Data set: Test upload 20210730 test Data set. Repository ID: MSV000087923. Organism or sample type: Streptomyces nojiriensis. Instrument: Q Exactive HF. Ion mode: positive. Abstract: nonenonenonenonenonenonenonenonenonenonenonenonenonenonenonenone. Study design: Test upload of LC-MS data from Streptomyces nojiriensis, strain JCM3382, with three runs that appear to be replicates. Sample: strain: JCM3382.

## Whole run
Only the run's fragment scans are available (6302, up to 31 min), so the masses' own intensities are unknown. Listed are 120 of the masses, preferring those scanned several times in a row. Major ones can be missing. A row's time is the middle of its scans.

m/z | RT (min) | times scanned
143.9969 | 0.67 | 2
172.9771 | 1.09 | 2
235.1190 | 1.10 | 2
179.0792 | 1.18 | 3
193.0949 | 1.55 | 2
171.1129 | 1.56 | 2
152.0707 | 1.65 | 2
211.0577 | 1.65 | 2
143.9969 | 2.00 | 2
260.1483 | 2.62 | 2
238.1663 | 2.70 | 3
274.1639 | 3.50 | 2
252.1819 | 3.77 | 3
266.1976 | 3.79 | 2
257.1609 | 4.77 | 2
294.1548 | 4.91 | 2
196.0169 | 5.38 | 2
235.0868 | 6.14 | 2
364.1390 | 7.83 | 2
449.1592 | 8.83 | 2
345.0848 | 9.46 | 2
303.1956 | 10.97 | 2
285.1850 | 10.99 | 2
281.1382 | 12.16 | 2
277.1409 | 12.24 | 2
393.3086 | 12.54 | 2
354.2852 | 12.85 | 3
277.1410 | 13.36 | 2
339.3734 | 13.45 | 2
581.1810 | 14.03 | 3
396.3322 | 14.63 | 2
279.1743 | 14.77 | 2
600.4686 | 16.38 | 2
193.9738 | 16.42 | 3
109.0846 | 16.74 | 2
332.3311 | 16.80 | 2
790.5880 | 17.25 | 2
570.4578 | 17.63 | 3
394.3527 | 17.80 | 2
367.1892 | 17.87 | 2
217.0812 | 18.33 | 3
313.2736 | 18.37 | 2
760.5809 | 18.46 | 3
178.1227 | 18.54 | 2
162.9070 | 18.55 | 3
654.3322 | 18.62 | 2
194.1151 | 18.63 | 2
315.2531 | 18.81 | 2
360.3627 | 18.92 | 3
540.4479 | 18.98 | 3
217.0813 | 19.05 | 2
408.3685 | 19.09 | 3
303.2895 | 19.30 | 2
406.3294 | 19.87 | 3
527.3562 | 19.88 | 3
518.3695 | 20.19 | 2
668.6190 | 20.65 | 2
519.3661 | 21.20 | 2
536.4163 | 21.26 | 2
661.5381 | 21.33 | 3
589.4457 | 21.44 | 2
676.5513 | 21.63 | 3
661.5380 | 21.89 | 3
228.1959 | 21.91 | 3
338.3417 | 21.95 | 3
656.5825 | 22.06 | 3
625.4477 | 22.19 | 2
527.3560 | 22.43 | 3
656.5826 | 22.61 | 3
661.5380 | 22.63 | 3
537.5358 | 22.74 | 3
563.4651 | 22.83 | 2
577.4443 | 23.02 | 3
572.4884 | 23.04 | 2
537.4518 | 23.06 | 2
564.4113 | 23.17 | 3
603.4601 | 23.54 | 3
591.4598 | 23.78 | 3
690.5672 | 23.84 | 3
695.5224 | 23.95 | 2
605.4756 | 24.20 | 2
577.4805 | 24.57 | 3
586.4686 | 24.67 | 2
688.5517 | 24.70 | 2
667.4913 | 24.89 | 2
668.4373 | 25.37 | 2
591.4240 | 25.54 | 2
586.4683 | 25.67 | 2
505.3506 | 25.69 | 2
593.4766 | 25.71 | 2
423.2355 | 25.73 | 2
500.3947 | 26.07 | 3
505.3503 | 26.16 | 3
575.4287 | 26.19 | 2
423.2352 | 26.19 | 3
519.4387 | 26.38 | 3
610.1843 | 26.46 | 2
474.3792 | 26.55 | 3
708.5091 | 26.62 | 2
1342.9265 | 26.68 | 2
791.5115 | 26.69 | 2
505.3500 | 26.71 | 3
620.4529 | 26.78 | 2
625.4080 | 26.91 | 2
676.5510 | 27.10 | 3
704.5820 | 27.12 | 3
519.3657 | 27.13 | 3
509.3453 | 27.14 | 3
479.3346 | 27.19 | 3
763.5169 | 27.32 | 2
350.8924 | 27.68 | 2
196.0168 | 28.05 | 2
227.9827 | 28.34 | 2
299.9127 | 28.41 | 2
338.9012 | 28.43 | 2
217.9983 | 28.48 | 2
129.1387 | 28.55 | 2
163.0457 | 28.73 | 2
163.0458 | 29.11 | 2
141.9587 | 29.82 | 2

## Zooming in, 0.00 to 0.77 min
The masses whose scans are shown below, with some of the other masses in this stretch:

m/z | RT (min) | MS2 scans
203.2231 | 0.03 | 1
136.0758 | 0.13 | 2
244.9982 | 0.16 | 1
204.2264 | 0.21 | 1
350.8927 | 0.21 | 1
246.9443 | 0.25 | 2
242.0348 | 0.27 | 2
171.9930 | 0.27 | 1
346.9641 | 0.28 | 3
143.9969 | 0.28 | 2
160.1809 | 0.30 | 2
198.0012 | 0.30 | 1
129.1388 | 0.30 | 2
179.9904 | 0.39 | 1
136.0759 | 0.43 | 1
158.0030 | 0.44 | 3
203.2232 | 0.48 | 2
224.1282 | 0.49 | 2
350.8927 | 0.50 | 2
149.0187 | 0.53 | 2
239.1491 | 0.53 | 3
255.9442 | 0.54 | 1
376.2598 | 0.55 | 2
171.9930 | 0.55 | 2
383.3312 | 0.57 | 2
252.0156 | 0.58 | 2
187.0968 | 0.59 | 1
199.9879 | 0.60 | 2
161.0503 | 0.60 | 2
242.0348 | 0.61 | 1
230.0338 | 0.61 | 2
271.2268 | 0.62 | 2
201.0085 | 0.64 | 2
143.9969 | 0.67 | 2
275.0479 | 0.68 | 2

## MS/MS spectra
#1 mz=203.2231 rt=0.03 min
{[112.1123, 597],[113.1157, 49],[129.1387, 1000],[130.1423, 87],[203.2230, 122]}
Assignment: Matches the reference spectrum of Spermine. Formula C10H26N4, ion [M+H]+, structure NCCCNCCCCNCCCN.
Annotated peaks:
- 129.1387: C7H17N2+ (piece *CCCCNCCCN)
- 203.2230: C10H27N4+ (precursor)

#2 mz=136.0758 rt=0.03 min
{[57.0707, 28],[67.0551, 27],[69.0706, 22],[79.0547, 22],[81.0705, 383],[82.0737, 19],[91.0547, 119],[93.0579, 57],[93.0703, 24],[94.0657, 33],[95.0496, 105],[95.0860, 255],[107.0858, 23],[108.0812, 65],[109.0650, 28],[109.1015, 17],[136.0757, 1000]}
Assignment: Ion formula C8H10NO+; adduct and structure open.
Annotated peaks:
- 67.0551: C5H7+ (C3H3NO lost)
- 69.0706: C5H9+ (C3HNO lost)
- 79.0547: C6H7+ (C2H3NO lost)
- 81.0705: C6H9+ (C2HNO lost)
- 91.0547: C7H7+ (CH3NO lost)
- 93.0579: C6H7N+•
- 93.0703: C7H9+ (HNCO lost)
- 94.0657: C6H8N+ (C2H2O lost)
- 95.0496: C6H7O+ (C2H3N lost)
- 108.0812: C7H10N+ (CO lost)
- 109.0650: C7H9O+ (HCN lost)
- 136.0757: C8H10NO+ (precursor)

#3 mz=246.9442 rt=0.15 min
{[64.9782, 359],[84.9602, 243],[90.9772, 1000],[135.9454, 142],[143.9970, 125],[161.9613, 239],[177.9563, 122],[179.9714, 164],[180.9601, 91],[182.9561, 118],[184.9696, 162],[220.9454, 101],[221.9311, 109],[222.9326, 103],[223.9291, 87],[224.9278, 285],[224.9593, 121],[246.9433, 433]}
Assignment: Reads as inorganic or metal-containing ion.

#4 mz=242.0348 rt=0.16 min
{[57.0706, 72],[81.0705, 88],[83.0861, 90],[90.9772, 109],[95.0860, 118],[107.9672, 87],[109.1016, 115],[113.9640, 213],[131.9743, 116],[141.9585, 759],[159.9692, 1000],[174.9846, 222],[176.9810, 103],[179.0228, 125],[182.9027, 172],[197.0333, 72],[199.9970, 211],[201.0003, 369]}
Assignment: Reads as inorganic or metal-containing ion.

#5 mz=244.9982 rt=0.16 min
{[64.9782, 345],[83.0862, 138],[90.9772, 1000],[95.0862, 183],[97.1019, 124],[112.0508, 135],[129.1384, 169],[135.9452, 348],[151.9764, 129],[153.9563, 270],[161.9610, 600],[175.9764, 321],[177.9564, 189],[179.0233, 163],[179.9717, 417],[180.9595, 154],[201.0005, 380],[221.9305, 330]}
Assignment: Reads as inorganic or metal-containing ion.

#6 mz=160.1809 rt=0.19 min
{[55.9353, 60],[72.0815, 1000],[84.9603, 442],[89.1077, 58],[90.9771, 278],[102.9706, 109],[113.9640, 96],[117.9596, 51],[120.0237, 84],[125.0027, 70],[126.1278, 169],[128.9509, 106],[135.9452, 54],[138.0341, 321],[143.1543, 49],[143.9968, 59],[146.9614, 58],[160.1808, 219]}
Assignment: Ion formula C8H22N3+; adduct and structure open. Some main peaks are unassigned, so the spectrum may be mixed.

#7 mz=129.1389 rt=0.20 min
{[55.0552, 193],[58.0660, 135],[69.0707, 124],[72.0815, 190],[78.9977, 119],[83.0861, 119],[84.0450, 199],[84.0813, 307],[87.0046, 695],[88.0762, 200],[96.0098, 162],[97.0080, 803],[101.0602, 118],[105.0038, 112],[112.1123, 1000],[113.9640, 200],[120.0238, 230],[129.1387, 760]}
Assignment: Best ion formula, uncertain: C7H17N2+.

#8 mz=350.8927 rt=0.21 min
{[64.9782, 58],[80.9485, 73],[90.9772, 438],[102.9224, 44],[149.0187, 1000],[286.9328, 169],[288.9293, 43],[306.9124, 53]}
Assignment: Reads as inorganic or metal-containing ion.

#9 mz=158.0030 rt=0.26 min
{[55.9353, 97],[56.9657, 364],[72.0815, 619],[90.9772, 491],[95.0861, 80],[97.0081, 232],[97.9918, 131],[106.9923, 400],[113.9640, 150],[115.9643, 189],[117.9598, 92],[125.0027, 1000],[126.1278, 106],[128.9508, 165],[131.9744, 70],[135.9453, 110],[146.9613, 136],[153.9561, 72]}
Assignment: No confident match or formula.

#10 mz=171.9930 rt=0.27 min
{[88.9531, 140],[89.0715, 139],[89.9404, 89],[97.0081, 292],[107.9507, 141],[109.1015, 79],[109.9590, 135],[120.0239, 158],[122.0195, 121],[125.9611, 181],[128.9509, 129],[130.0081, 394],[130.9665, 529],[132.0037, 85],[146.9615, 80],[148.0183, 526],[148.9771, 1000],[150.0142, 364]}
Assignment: Reads as iron adduct ion (FeC4H8N2O2+).

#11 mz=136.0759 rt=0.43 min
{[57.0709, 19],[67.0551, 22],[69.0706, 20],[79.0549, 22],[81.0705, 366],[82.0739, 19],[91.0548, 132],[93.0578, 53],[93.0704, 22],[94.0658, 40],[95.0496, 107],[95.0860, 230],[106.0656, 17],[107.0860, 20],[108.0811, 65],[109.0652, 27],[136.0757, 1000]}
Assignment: Ion formula C8H10NO+; adduct and structure open.
Annotated peaks:
- 67.0551: C5H7+ (C3H3NO lost)
- 69.0706: C5H9+ (C3HNO lost)
- 79.0549: C6H7+ (C2H3NO lost)
- 81.0705: C6H9+ (C2HNO lost)
- 91.0548: C7H7+ (CH3NO lost)
- 93.0578: C6H7N+•
- 93.0704: C7H9+ (HNCO lost)
- 94.0658: C6H8N+ (C2H2O lost)
- 95.0496: C6H7O+ (C2H3N lost)
- 106.0656: C7H8N+ (CH2O lost)
- 108.0811: C7H10N+ (CO lost)
- 109.0652: C7H9O+ (HCN lost)
- 136.0757: C8H10NO+ (precursor)

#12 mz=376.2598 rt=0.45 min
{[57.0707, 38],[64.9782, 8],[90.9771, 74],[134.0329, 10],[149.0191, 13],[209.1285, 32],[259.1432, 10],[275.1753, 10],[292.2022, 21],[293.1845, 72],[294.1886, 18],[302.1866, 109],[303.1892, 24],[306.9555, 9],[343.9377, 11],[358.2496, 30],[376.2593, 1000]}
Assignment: Best ion formula, uncertain: C21H34N3O3+. The call may need more than this one scan.
Annotated peaks:
- 57.0707: C4H9+
- 209.1285: C11H17N2O2+
- 275.1753: C16H23N2O2+
- 292.2022: C16H26N3O2+ (C5H8O lost)
- 302.1866: C17H24N3O2+ (C4H10O lost)
- 358.2496: C21H32N3O2+ (H2O lost)
- 376.2593: C21H34N3O3+ (precursor)
Candidates for C21H33N3O3 [M+H]+, with the chance of each:
- CC(C)(C)C(=O)Nc1cc(NC(=O)C(C)(C)C)cc(NC(=O)C(C)(C)C)c1, p=32%
- CC(C)CC(=O)N1CCC(Oc2nc(C(C)C)nc3c2CCOCC3)CC1, p=7%
- N-[3,5-bis(2-methylbutanoylamino)phenyl]-2-methylbutanamide, CCC(C)C(=O)Nc1cc(NC(=O)C(C)CC)cc(NC(=O)C(C)CC)c1, p=3%
- not listed, p=58%

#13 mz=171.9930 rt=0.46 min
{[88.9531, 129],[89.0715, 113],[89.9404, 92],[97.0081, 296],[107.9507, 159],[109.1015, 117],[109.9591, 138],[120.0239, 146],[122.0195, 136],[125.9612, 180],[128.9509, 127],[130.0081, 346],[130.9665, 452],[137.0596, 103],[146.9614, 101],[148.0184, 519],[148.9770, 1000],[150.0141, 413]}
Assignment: Reads as iron adduct ion (FeC4H8N2O2+). A better scan would help confirm this.

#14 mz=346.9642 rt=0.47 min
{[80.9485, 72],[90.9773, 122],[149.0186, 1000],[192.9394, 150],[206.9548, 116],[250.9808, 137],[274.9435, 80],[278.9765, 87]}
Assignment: Reads as inorganic or metal-containing ion.

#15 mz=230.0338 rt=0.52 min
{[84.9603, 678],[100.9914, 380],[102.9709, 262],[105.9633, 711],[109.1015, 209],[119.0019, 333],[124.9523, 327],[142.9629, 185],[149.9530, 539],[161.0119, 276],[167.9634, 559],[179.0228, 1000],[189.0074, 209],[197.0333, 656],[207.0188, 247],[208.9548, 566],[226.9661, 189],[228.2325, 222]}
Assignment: Mass differences fit C5H7NO3 to 100.9914.

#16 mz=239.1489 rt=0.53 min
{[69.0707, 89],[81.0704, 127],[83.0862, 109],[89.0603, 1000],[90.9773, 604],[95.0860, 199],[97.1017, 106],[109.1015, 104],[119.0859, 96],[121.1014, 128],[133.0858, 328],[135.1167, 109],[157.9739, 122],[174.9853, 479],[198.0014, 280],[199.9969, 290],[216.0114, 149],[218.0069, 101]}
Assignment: Best ion formula, uncertain: C10H23O6+.

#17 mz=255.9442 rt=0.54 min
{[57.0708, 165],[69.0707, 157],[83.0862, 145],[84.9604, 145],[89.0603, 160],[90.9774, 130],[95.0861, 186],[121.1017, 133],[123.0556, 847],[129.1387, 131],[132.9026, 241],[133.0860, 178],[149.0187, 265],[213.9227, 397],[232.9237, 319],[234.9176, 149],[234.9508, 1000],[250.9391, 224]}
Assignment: No annotation.

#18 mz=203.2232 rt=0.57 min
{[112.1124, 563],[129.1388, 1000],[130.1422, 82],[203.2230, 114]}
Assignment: [M+H]+, C10H26N4, NCCCNCCCCNCCCN, Spermine [level 2].
Annotated peaks:
- 129.1388: C7H17N2+ (piece *CCCCNCCCN)
- 203.2230: C10H27N4+ (precursor)

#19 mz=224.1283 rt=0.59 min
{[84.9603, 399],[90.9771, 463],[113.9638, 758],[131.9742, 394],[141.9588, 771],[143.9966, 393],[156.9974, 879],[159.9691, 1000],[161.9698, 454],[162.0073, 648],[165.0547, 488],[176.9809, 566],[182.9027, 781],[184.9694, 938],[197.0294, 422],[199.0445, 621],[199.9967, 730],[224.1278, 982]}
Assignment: Best ion formula, uncertain: C12H18NO3+. The call may need more than this one scan. Some main peaks are unassigned, so the spectrum may be mixed.

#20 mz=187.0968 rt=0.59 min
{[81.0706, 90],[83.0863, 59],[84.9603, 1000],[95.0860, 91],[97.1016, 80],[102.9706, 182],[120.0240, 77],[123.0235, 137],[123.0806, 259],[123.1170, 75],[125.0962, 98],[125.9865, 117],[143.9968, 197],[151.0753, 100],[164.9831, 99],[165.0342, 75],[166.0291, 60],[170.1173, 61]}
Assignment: Likely formula C9H14O4 ([M+H]+, ion C9H15O4+). Some main peaks are unassigned, so the spectrum may be mixed.

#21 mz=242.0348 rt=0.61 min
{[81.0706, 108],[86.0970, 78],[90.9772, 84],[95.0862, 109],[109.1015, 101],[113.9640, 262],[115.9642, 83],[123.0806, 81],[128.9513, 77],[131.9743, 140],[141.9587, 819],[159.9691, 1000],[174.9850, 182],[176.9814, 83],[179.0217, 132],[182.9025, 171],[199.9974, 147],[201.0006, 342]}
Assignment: Reads as inorganic or metal-containing ion.

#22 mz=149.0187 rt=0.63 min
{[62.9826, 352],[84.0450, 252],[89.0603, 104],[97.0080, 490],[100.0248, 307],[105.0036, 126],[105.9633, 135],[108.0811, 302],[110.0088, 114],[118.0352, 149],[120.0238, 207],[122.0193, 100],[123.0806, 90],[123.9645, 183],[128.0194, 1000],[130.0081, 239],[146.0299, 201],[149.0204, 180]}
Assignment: No confident match or formula.

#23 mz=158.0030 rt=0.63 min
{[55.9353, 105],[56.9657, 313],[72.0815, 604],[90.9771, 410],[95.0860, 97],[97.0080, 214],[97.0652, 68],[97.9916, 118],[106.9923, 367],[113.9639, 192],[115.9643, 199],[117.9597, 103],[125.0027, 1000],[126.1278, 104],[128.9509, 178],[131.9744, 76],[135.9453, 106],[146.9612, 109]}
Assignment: Unassigned.

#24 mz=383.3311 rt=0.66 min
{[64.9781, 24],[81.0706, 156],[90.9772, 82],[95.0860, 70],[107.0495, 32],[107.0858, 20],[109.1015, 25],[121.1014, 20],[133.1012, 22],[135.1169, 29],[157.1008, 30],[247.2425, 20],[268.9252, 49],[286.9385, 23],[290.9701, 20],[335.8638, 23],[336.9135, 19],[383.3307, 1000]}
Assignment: Ion formula C27H43O+; adduct and structure open.
Annotated peaks:
- 81.0706: C6H9+
- 95.0860: C7H11+
- 107.0495: C7H7O+
- 107.0858: C8H11+
- 109.1015: C8H13+
- 121.1014: C9H13+
- 133.1012: C10H13+
- 135.1169: C10H15+
- 157.1008: C12H13+
- 247.2425: C18H31+
- 383.3307: C27H43O+ (precursor)
Candidates, with the chance of each:
- alfacalcidol, C=C1C(=CC=C2CCCC3(C)C2CCC3C(C)CCCC(C)C)CC(O)CC1O as [M+H-H2O]+, p=24%
- 7alpha,25-dihydroxycholesterol, CC(CCCC(C)(C)O)C1CCC2C3C(O)C=C4CC(O)CCC4(C)C3CCC12C as [M+H-2H2O]+, p=13%
- CC(C)CCCC(C)C1CCC2C3C(C=O)=C4C=CCCC4(C)C3CCC12C as [M+H]+, p=10%
- not listed, p=53%

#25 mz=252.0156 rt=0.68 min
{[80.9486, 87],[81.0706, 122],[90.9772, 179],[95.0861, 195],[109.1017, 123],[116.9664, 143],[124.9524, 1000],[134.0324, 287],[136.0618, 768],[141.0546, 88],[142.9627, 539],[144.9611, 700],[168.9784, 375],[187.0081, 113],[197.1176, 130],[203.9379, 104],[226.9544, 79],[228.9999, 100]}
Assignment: Unassigned.

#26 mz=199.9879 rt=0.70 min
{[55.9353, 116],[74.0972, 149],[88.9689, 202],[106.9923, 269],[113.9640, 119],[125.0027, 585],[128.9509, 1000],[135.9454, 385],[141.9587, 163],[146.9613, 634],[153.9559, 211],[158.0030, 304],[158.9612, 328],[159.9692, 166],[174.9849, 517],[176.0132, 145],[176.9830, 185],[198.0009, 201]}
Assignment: Reads as iron adduct ion (FeC5H8N2O3+).

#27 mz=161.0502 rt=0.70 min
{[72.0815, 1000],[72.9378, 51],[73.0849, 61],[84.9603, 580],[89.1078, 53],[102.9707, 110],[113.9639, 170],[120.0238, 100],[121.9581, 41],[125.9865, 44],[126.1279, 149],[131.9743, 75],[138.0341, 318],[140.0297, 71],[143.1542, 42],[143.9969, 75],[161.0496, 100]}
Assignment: No confident match or formula.

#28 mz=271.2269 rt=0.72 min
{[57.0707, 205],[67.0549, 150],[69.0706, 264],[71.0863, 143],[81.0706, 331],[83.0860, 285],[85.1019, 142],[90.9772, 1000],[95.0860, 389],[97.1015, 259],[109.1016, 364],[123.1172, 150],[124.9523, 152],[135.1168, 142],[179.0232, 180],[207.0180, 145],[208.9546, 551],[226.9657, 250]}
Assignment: Best ion formula, uncertain: C16H31O3+.
Annotated peaks:
- 57.0707: C4H9+
- 67.0549: C5H7+
- 69.0706: C5H9+
- 71.0863: C5H11+
- 81.0706: C6H9+
- 83.0860: C6H11+
- 85.1019: C6H13+
- 95.0860: C7H11+
- 97.1015: C7H13+
- 109.1016: C8H13+
- 123.1172: C9H15+
- 135.1168: C10H15+

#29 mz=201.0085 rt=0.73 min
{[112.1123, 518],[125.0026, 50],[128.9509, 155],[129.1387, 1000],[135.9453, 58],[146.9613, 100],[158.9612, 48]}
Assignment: Reads as iron adduct ion (FeC6H11NO3+).

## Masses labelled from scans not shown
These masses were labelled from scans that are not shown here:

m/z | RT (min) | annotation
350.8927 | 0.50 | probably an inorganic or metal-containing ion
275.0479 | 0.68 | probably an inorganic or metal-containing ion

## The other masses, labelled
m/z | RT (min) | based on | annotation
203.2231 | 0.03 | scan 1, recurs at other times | putatively Spermine, C10H26N4 [M+H]+ (perhaps background, or a peak's tail)
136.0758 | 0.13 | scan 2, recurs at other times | C8H10NO+ (perhaps background, or a peak's tail)
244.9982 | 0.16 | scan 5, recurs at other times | probably an inorganic or metal-containing ion (perhaps background, or a peak's tail)
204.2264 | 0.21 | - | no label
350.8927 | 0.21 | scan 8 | probably an inorganic or metal-containing ion
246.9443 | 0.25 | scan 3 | probably an inorganic or metal-containing ion
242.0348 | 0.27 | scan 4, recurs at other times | probably an inorganic or metal-containing ion (perhaps background, or a peak's tail)
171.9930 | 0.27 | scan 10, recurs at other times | probably an iron adduct ion (perhaps background, or a peak's tail)
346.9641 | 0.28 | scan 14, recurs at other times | probably an inorganic or metal-containing ion (perhaps background, or a peak's tail)
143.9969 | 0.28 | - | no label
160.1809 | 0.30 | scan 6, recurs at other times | probably C8H22N3+ (the spectrum may be mixed) (perhaps background, or a peak's tail)
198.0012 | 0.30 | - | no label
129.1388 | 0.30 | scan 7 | tentatively C7H17N2+
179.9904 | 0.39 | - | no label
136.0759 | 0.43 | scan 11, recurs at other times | C8H10NO+ (perhaps background, or a peak's tail)
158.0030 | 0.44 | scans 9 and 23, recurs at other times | no label (perhaps background, or a peak's tail)
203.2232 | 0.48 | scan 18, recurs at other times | putatively Spermine, C10H26N4 [M+H]+ (perhaps background, or a peak's tail)
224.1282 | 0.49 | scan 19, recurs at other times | tentatively C12H18NO3+ (the spectrum may be mixed) (perhaps background, or a peak's tail)
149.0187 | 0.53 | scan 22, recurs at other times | no label (perhaps background, or a peak's tail)
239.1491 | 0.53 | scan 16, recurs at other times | tentatively C10H23O6+ (perhaps background, or a peak's tail)
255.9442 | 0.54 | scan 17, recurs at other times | no label (perhaps background, or a peak's tail)
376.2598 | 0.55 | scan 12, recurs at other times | tentatively C21H34N3O3+ (perhaps background, or a peak's tail)
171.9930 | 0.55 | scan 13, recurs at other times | probably an iron adduct ion (perhaps background, or a peak's tail)
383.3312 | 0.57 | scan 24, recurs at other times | C27H43O+ (perhaps background, or a peak's tail)
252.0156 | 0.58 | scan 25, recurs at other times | no label (perhaps background, or a peak's tail)
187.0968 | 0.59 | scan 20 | probably C9H14O4 [M+H]+ (the spectrum may be mixed)
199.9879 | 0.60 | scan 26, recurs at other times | probably an iron adduct ion (perhaps background, or a peak's tail)
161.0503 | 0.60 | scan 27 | no label
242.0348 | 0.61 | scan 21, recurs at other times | probably an inorganic or metal-containing ion (perhaps background, or a peak's tail)
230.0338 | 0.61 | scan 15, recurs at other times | no label (perhaps background, or a peak's tail)
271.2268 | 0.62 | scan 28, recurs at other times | tentatively C16H31O3+ (perhaps background, or a peak's tail)
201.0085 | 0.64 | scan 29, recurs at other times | probably an iron adduct ion (perhaps background, or a peak's tail)
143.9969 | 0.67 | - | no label